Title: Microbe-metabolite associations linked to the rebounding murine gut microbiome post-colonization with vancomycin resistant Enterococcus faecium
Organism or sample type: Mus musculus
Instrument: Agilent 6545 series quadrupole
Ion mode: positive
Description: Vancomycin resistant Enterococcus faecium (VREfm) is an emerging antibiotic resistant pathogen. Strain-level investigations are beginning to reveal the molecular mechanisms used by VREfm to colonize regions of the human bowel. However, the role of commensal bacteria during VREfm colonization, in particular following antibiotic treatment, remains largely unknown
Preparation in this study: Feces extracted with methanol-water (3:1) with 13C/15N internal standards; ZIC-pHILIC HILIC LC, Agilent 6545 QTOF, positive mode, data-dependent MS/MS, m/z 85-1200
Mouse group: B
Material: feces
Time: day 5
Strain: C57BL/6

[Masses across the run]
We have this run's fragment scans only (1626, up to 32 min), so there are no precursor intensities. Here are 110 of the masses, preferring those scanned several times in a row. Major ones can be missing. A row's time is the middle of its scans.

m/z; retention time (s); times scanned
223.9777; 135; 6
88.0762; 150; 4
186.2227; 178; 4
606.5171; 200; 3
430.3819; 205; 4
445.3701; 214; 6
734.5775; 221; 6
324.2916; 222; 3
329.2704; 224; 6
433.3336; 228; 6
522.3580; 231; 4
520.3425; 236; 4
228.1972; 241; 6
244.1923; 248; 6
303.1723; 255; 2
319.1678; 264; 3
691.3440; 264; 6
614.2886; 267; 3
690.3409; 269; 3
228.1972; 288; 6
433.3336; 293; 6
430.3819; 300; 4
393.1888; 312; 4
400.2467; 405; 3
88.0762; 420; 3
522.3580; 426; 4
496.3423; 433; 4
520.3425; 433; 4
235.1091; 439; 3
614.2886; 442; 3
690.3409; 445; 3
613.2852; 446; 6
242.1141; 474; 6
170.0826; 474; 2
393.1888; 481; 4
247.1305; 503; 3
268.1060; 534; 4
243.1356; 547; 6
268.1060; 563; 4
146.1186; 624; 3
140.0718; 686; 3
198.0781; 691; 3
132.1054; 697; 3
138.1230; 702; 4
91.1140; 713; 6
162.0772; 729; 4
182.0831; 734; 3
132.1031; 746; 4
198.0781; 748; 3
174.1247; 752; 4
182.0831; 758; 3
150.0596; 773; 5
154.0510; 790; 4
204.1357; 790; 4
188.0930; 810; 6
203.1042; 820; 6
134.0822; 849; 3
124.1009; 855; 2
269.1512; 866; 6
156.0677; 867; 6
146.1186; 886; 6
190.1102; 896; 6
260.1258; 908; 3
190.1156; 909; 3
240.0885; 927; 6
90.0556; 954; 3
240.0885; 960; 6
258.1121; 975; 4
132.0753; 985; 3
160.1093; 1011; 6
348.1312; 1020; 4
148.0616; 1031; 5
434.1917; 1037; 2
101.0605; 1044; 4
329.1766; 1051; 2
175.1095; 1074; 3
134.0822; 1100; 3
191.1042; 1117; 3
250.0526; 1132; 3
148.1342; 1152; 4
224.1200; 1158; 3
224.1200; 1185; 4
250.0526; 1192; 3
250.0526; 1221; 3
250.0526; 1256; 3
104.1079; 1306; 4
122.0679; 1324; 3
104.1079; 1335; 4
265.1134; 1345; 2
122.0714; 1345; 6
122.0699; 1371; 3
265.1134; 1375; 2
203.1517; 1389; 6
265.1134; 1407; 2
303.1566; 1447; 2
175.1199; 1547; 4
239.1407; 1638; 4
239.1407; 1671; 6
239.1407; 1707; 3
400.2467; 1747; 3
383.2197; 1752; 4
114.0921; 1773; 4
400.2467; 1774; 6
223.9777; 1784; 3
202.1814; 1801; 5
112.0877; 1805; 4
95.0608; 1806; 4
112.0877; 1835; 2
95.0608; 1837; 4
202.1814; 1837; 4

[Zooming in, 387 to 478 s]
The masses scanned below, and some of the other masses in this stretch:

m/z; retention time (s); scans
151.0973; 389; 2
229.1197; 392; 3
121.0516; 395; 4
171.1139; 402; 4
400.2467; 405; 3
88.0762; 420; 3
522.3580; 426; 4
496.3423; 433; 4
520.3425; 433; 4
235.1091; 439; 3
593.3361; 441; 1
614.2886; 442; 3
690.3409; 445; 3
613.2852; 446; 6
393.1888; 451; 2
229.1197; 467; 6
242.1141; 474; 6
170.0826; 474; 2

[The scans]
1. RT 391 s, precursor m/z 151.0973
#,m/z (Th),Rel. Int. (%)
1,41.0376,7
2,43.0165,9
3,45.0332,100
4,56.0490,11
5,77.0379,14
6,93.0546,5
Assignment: Composition C6H15O4+; not identified further.
Peak formulas, by exact mass: 41.0376 = C3H5+; 45.0332 = C2H5O+; 93.0546 = C3H9O3+ (C3H6O lost)

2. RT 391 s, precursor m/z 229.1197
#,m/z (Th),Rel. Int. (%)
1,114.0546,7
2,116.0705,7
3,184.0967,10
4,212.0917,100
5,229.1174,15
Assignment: Ion C10H17N2O4+, likely [M+H]+ of C10H16N2O4; structure open. Class: Carboxylic acids and derivatives.
Ranked candidates for C10H16N2O4 [M+H]+: NC(=O)CCCC(=O)N1CCCC1C(=O)O (in silico): 0.22; CC(CC(N)=O)C(=O)N1CCCC1C(=O)O: 0.05; something else: 0.73
Peak formulas, by exact mass: 114.0546 = C5H8NO2+; 116.0705 = C5H10NO2+; 184.0967 = C9H14NO3+ (CH3NO lost); 212.0917 = C10H14NO4+ (NH3 lost); 229.1174 = C10H17N2O4+ precursor

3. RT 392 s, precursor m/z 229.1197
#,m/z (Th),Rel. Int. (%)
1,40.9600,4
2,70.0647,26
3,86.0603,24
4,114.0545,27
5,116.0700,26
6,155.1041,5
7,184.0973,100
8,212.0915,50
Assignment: Ion C10H17N2O4+, likely [M+H]+ of C10H16N2O4; structure open.
Ranked candidates for C10H16N2O4 [M+H]+: NC(=O)CCCC(=O)N1CCCC1C(=O)O (in silico): 0.21; something else: 0.79
Peak formulas, by exact mass: 70.0647 = C4H8N+; 86.0603 = C4H8NO+; 114.0545 = C5H8NO2+; 116.0700 = C5H10NO2+; 184.0973 = C9H14NO3+ (CH3NO lost); 212.0915 = C10H14NO4+ (NH3 lost)

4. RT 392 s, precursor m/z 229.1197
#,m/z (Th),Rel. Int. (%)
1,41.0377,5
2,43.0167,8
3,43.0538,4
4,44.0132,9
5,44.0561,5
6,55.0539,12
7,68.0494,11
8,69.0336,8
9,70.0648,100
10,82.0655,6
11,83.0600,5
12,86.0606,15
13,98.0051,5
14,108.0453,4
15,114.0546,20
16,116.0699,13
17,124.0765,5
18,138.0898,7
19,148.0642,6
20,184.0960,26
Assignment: Ion C10H17N2O4+, likely [M+H]+ of C10H16N2O4; structure open.
Ranked candidates for C10H16N2O4 [M+H]+: NC(=O)CCCC(=O)N1CCCC1C(=O)O (in silico): 0.13; CC(CC(N)=O)C(=O)N1CCCC1C(=O)O: 0.04; something else: 0.83
Peak formulas, by exact mass: 41.0377 = C3H5+; 43.0538 = C3H7+; 44.0132 = CH2NO+; 55.0539 = C4H7+; 68.0494 = C4H6N+; 69.0336 = C4H5O+; 70.0648 = C4H8N+; 82.0655 = C5H8N+; 83.0600 = C4H7N2+; 86.0606 = C4H8NO+; 114.0546 = C5H8NO2+; 116.0699 = C5H10NO2+; 124.0765 = C7H10NO+; 184.0960 = C9H14NO3+ (CH3NO lost)

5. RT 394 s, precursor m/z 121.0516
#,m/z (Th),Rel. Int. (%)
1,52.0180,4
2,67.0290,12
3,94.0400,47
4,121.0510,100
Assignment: C5H4N4, seen as [M+H]+. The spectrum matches Purine, n1cncc2nc[nH]c12 (MSI level 2).
Peak formulas, by exact mass: 52.0180 = C3H2N+ (C2H3N3 lost); 67.0290 = C3H3N2+ (C2H2N2 lost); 94.0400 = C4H4N3+ (HCN lost); 121.0510 = C5H5N4+ precursor

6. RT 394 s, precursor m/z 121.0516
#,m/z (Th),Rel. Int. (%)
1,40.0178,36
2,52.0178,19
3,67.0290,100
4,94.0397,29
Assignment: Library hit: Purine; C5H4N4; [M+H]+; c1ncc2nc[nH]c2n1.
Peak formulas, by exact mass: 40.0178 = C2H2N+ (C3H3N3 lost); 52.0178 = C3H2N+ (C2H3N3 lost); 67.0290 = C3H3N2+ (C2H2N2 lost); 94.0397 = C4H4N3+ (HCN lost)

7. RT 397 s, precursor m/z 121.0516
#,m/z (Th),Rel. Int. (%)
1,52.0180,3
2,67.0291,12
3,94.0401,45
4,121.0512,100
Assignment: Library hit: Purine; C5H4N4; [M+H]+; c1ncc2nc[nH]c2n1.
Peak formulas, by exact mass: 52.0180 = C3H2N+ (C2H3N3 lost); 67.0291 = C3H3N2+ (C2H2N2 lost); 94.0401 = C4H4N3+ (HCN lost); 121.0512 = C5H5N4+ precursor

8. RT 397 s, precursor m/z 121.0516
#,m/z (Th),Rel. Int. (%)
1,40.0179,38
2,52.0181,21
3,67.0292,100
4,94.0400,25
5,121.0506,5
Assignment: Putatively Purine (C5H4N4, [M+H]+): c1ncc2nc[nH]c2n1.
Peak formulas, by exact mass: 40.0179 = C2H2N+ (C3H3N3 lost); 52.0181 = C3H2N+ (C2H3N3 lost); 67.0292 = C3H3N2+ (C2H2N2 lost); 94.0400 = C4H4N3+ (HCN lost); 121.0506 = C5H5N4+ precursor

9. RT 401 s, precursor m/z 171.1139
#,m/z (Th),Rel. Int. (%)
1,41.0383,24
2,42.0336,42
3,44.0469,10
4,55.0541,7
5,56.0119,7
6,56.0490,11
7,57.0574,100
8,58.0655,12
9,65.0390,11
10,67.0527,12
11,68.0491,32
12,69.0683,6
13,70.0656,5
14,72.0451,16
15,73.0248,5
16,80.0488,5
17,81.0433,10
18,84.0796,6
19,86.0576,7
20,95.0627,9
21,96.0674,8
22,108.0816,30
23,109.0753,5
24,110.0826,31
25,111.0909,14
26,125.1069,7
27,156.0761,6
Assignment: Composition C8H15N2O2+; not identified further.
Peak formulas, by exact mass: 41.0383 = C3H5+; 42.0336 = C2H4N+; 55.0541 = C4H7+; 56.0490 = C3H6N+; 58.0655 = C3H8N+; 65.0390 = C5H5+; 68.0491 = C4H6N+; 70.0656 = C4H8N+; 72.0451 = C3H6NO+ (C5H9NO lost); 80.0488 = C5H6N+ (C3H9NO2 lost); 109.0753 = C6H9N2+ (C2H6O2 lost); 111.0909 = C6H11N2+ (C2H4O2 lost); 125.1069 = C7H13N2+ (CH2O2 lost)

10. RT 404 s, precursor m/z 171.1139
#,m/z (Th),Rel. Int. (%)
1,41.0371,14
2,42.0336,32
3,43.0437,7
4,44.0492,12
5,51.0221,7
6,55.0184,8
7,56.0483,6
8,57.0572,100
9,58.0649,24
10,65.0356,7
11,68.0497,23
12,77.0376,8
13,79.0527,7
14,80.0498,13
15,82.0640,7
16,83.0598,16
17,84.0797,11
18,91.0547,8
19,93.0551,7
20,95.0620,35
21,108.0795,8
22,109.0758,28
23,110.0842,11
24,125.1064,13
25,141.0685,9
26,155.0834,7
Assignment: Ion C8H15N2O2+, likely [M+H]+ of C8H14N2O2; structure open.
Peak formulas, by exact mass: 42.0336 = C2H4N+; 44.0492 = C2H6N+; 51.0221 = C4H3+; 55.0184 = C3H3O+; 58.0649 = C3H8N+; 68.0497 = C4H6N+; 77.0376 = C6H5+; 80.0498 = C5H6N+ (C3H9NO2 lost); 83.0598 = C4H7N2+ (C4H8O2 lost); 91.0547 = C7H7+; 109.0758 = C6H9N2+ (C2H6O2 lost); 125.1064 = C7H13N2+ (CH2O2 lost)

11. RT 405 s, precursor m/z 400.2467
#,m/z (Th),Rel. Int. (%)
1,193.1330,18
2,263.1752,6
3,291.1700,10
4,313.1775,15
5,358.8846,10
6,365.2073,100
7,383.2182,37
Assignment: Ion C19H34N3O6+, likely [M+NH4]+ of C19H30N2O6; structure open.
Peak formulas, by exact mass: 193.1330 = C11H17N2O+; 263.1752 = C15H23N2O2+; 291.1700 = C16H23N2O3+; 313.1775 = C18H23N3O2+•; 365.2073 = C19H29N2O5+ (H2O + NH3 lost); 383.2182 = C19H31N2O6+ (NH3 lost)

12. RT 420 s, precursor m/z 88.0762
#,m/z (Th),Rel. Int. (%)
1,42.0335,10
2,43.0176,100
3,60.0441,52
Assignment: Ion C4H10NO+, likely [M+H]+ of C4H9NO; structure open.
Ranked candidates for C4H9NO [M+H]+: N-ethylacetamide, CCNC(C)=O: 0.43; something else: 0.57
Peak formulas, by exact mass: 42.0335 = C2H4N+ (C2H6O lost); 43.0176 = C2H3O+ (C2H7N lost); 60.0441 = C2H6NO+ (C2H4 lost)

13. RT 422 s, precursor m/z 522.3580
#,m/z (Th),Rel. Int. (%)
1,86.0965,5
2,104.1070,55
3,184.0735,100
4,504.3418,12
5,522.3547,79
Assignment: Lipid: LPC 18:1 (C26H52NO7P, [M+H]+).
Peak formulas, by exact mass: 86.0965 = C5H12N+; 104.1070 = C5H14NO+; 184.0735 = C5H15NO4P+; 522.3547 = C26H53NO7P+ precursor

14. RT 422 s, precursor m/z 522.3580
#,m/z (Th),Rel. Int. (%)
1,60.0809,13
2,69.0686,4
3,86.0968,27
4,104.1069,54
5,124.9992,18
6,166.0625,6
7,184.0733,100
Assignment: LPC 18:1, C26H52NO7P, [M+H]+; lysophosphatidylcholine by its class-specific fragments.
Peak formulas, by exact mass: 60.0809 = C3H10N+; 86.0968 = C5H12N+; 104.1069 = C5H14NO+; 124.9992 = C2H6O4P+; 166.0625 = C5H13NO3P+; 184.0733 = C5H15NO4P+

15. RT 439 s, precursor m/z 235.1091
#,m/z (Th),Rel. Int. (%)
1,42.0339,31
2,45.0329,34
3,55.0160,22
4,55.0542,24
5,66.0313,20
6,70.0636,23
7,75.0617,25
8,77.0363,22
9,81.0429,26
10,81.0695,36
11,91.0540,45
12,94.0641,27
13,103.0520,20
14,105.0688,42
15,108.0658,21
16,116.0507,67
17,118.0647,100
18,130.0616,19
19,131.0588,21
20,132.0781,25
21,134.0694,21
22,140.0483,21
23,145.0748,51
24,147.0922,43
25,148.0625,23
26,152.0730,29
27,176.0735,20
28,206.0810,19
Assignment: Ion C12H15N2O3+, likely [M+H]+ of C12H14N2O3; structure open.
Peak formulas, by exact mass: 42.0339 = C2H4N+; 45.0329 = C2H5O+; 55.0542 = C4H7+; 81.0695 = C6H9+; 91.0540 = C7H7+; 94.0641 = C6H8N+; 105.0688 = C8H9+; 108.0658 = C3H10NO3+; 118.0647 = C8H8N+; 145.0748 = C9H9N2+ (C3H6O3 lost); 147.0922 = C9H11N2+ (C3H4O3 lost); 148.0625 = C8H8N2O+•; 206.0810 = C11H12NO3+ (CH3N lost)

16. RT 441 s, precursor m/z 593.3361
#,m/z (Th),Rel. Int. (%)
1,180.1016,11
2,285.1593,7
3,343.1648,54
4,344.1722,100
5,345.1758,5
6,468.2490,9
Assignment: Ion C33H45N4O6+, likely [M+H]+ of C33H44N4O6; structure open.
Ranked candidates for C33H44N4O6 [M+H]+: CCC1=C(C)C(Cc2[nH]c(C=C3N=C(CC4NC(=O)C(C)C4CC)C(C)=C3CCC(=O)O)c(CCC(=O)O)c2C)NC1=O (in silico): 0.16; something else: 0.84
Peak formulas, by exact mass: 180.1016 = C10H14NO2+; 285.1593 = C17H21N2O2+; 343.1648 = C19H23N2O4+; 344.1722 = C19H24N2O4+•; 468.2490 = C26H34N3O5+

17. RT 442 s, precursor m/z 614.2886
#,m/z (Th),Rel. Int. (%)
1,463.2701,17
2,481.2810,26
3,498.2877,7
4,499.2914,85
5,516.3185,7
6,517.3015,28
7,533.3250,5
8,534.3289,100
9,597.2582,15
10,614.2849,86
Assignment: Best ion formula, uncertain: C26H49N2O10S2+. What was isolated is the M+1 isotope of that ion.

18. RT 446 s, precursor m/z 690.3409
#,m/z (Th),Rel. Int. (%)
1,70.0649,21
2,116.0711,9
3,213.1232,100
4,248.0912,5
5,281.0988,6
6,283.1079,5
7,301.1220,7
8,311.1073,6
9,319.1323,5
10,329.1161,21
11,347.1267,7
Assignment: Composition C30H52N5O11S+; not identified further.
Peak formulas, by exact mass: 70.0649 = C4H8N+; 116.0711 = C5H10NO2+; 213.1232 = C10H17N2O3+; 248.0912 = C13H14NO4+; 281.0988 = C18H17OS+; 283.1079 = C16H15N2O3+; 311.1073 = C10H19N2O9+

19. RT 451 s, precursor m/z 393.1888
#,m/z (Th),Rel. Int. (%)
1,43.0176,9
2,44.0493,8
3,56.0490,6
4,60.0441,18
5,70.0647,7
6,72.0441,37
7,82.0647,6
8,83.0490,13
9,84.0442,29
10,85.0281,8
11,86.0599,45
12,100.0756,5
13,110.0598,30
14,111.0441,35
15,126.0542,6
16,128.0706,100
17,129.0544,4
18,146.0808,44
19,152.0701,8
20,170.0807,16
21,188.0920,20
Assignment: Ion C16H29N2O9+, likely [M+H]+ of C16H28N2O9; structure open. Class: Organooxygen compounds.
Ranked candidates for C16H28N2O9 [M+H]+: CC(=O)NC1C(O)C(C)OC(OC2C(O)C(C)OC(O)C2NC(C)=O)C1O (in silico): 0.08; CC(=O)NC1C(C)OC(OC2C(O)C(O)OC(C)C2NC(C)=O)C(O)C1O: 0.06; something else: 0.86
Peak formulas, by exact mass: 43.0176 = C2H3O+; 44.0493 = C2H6N+; 56.0490 = C3H6N+; 60.0441 = C2H6NO+; 70.0647 = C4H8N+; 72.0441 = C3H6NO+; 82.0647 = C5H8N+; 83.0490 = C5H7O+; 84.0442 = C4H6NO+; 85.0281 = C4H5O2+; 86.0599 = C4H8NO+; 100.0756 = C5H10NO+; 110.0598 = C6H8NO+; 111.0441 = C6H7O2+; 126.0542 = C6H8NO2+; 128.0706 = C6H10NO2+; 129.0544 = C6H9O3+; 146.0808 = C6H12NO3+; 152.0701 = C8H10NO2+; 170.0807 = C8H12NO3+; 188.0920 = C8H14NO4+

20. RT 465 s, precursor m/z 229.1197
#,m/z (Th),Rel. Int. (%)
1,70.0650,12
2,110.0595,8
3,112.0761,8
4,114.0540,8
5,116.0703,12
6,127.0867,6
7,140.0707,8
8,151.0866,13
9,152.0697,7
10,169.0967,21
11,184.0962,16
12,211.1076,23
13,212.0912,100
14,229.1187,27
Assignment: Ion C10H17N2O4+, likely [M+H]+ of C10H16N2O4; structure open.
Peak formulas, by exact mass: 70.0650 = C4H8N+; 110.0595 = C6H8NO+; 112.0761 = C6H10NO+; 114.0540 = C5H8NO2+; 116.0703 = C5H10NO2+; 127.0867 = C6H11N2O+; 140.0707 = C7H10NO2+ (C3H7NO2 lost); 151.0866 = C8H11N2O+ (C2H6O3 lost); 152.0697 = C8H10NO2+ (C2H7NO2 lost); 169.0967 = C8H13N2O2+ (C2H4O2 lost); 184.0962 = C9H14NO3+ (CH3NO lost); 211.1076 = C10H15N2O3+ (H2O lost); 212.0912 = C10H14NO4+ (NH3 lost); 229.1187 = C10H17N2O4+ precursor

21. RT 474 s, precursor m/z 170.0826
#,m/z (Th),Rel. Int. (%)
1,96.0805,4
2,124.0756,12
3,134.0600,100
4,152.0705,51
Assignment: Level 2: pyridoxine | C8H11NO3 | [M+H]+ | Cc1ncc(CO)c(CO)c1O.
Peak formulas, by exact mass: 96.0805 = C6H10N+ (C2H2O3 lost); 124.0756 = C7H10NO+ (CH2O2 lost); 134.0600 = C8H8NO+ (2 H2O lost); 152.0705 = C8H10NO2+ (H2O lost)

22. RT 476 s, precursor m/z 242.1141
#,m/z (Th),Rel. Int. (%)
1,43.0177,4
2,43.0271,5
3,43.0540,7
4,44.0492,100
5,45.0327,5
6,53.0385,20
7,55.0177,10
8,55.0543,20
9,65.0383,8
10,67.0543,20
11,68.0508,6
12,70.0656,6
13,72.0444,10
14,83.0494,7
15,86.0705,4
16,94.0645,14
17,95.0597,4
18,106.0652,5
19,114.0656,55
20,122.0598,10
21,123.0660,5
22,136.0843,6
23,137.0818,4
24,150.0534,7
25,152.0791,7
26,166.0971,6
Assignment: Small ions: 166.0971 C8H12N3O+, 122.0598 C7H8NO+, 114.0656 C4H8N3O+, 94.0645 C6H8N+, 83.0494 C5H7O+, 72.0444 C3H6NO+, 67.0543 C5H7+, 65.0383 C5H5+, 55.0543 C4H7+, 55.0177 C3H3O+, 53.0385 C4H5+, 44.0492 C2H6N+, 43.0540 C3H7+.

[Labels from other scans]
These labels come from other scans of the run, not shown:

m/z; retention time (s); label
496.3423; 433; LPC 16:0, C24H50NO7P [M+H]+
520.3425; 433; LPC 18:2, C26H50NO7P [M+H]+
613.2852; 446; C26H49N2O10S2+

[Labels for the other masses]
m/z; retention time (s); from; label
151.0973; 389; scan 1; C6H15O4+
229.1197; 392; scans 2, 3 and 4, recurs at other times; probably C10H16N2O4 [M+H]+ (perhaps background, or a peak's tail)
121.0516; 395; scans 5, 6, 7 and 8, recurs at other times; putatively Purine, C5H4N4 [M+H]+ (perhaps background, or a peak's tail)
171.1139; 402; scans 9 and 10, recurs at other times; probably C8H14N2O2 [M+H]+ (perhaps background, or a peak's tail)
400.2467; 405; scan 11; probably C19H30N2O6 [M+NH4]+
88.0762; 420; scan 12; probably C4H9NO [M+H]+
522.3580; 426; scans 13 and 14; LPC 18:1, C26H52NO7P [M+H]+
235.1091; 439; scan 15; probably C12H14N2O3 [M+H]+
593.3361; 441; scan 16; probably C33H44N4O6 [M+H]+
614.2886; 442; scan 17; perhaps an isotope peak of C26H49N2O10S2+
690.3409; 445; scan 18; C30H52N5O11S+
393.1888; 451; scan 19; probably C16H28N2O9 [M+H]+
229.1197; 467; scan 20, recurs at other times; probably C10H16N2O4 [M+H]+ (perhaps background, or a peak's tail)
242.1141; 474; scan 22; unlabelled
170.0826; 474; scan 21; putatively pyridoxine, C8H11NO3 [M+H]+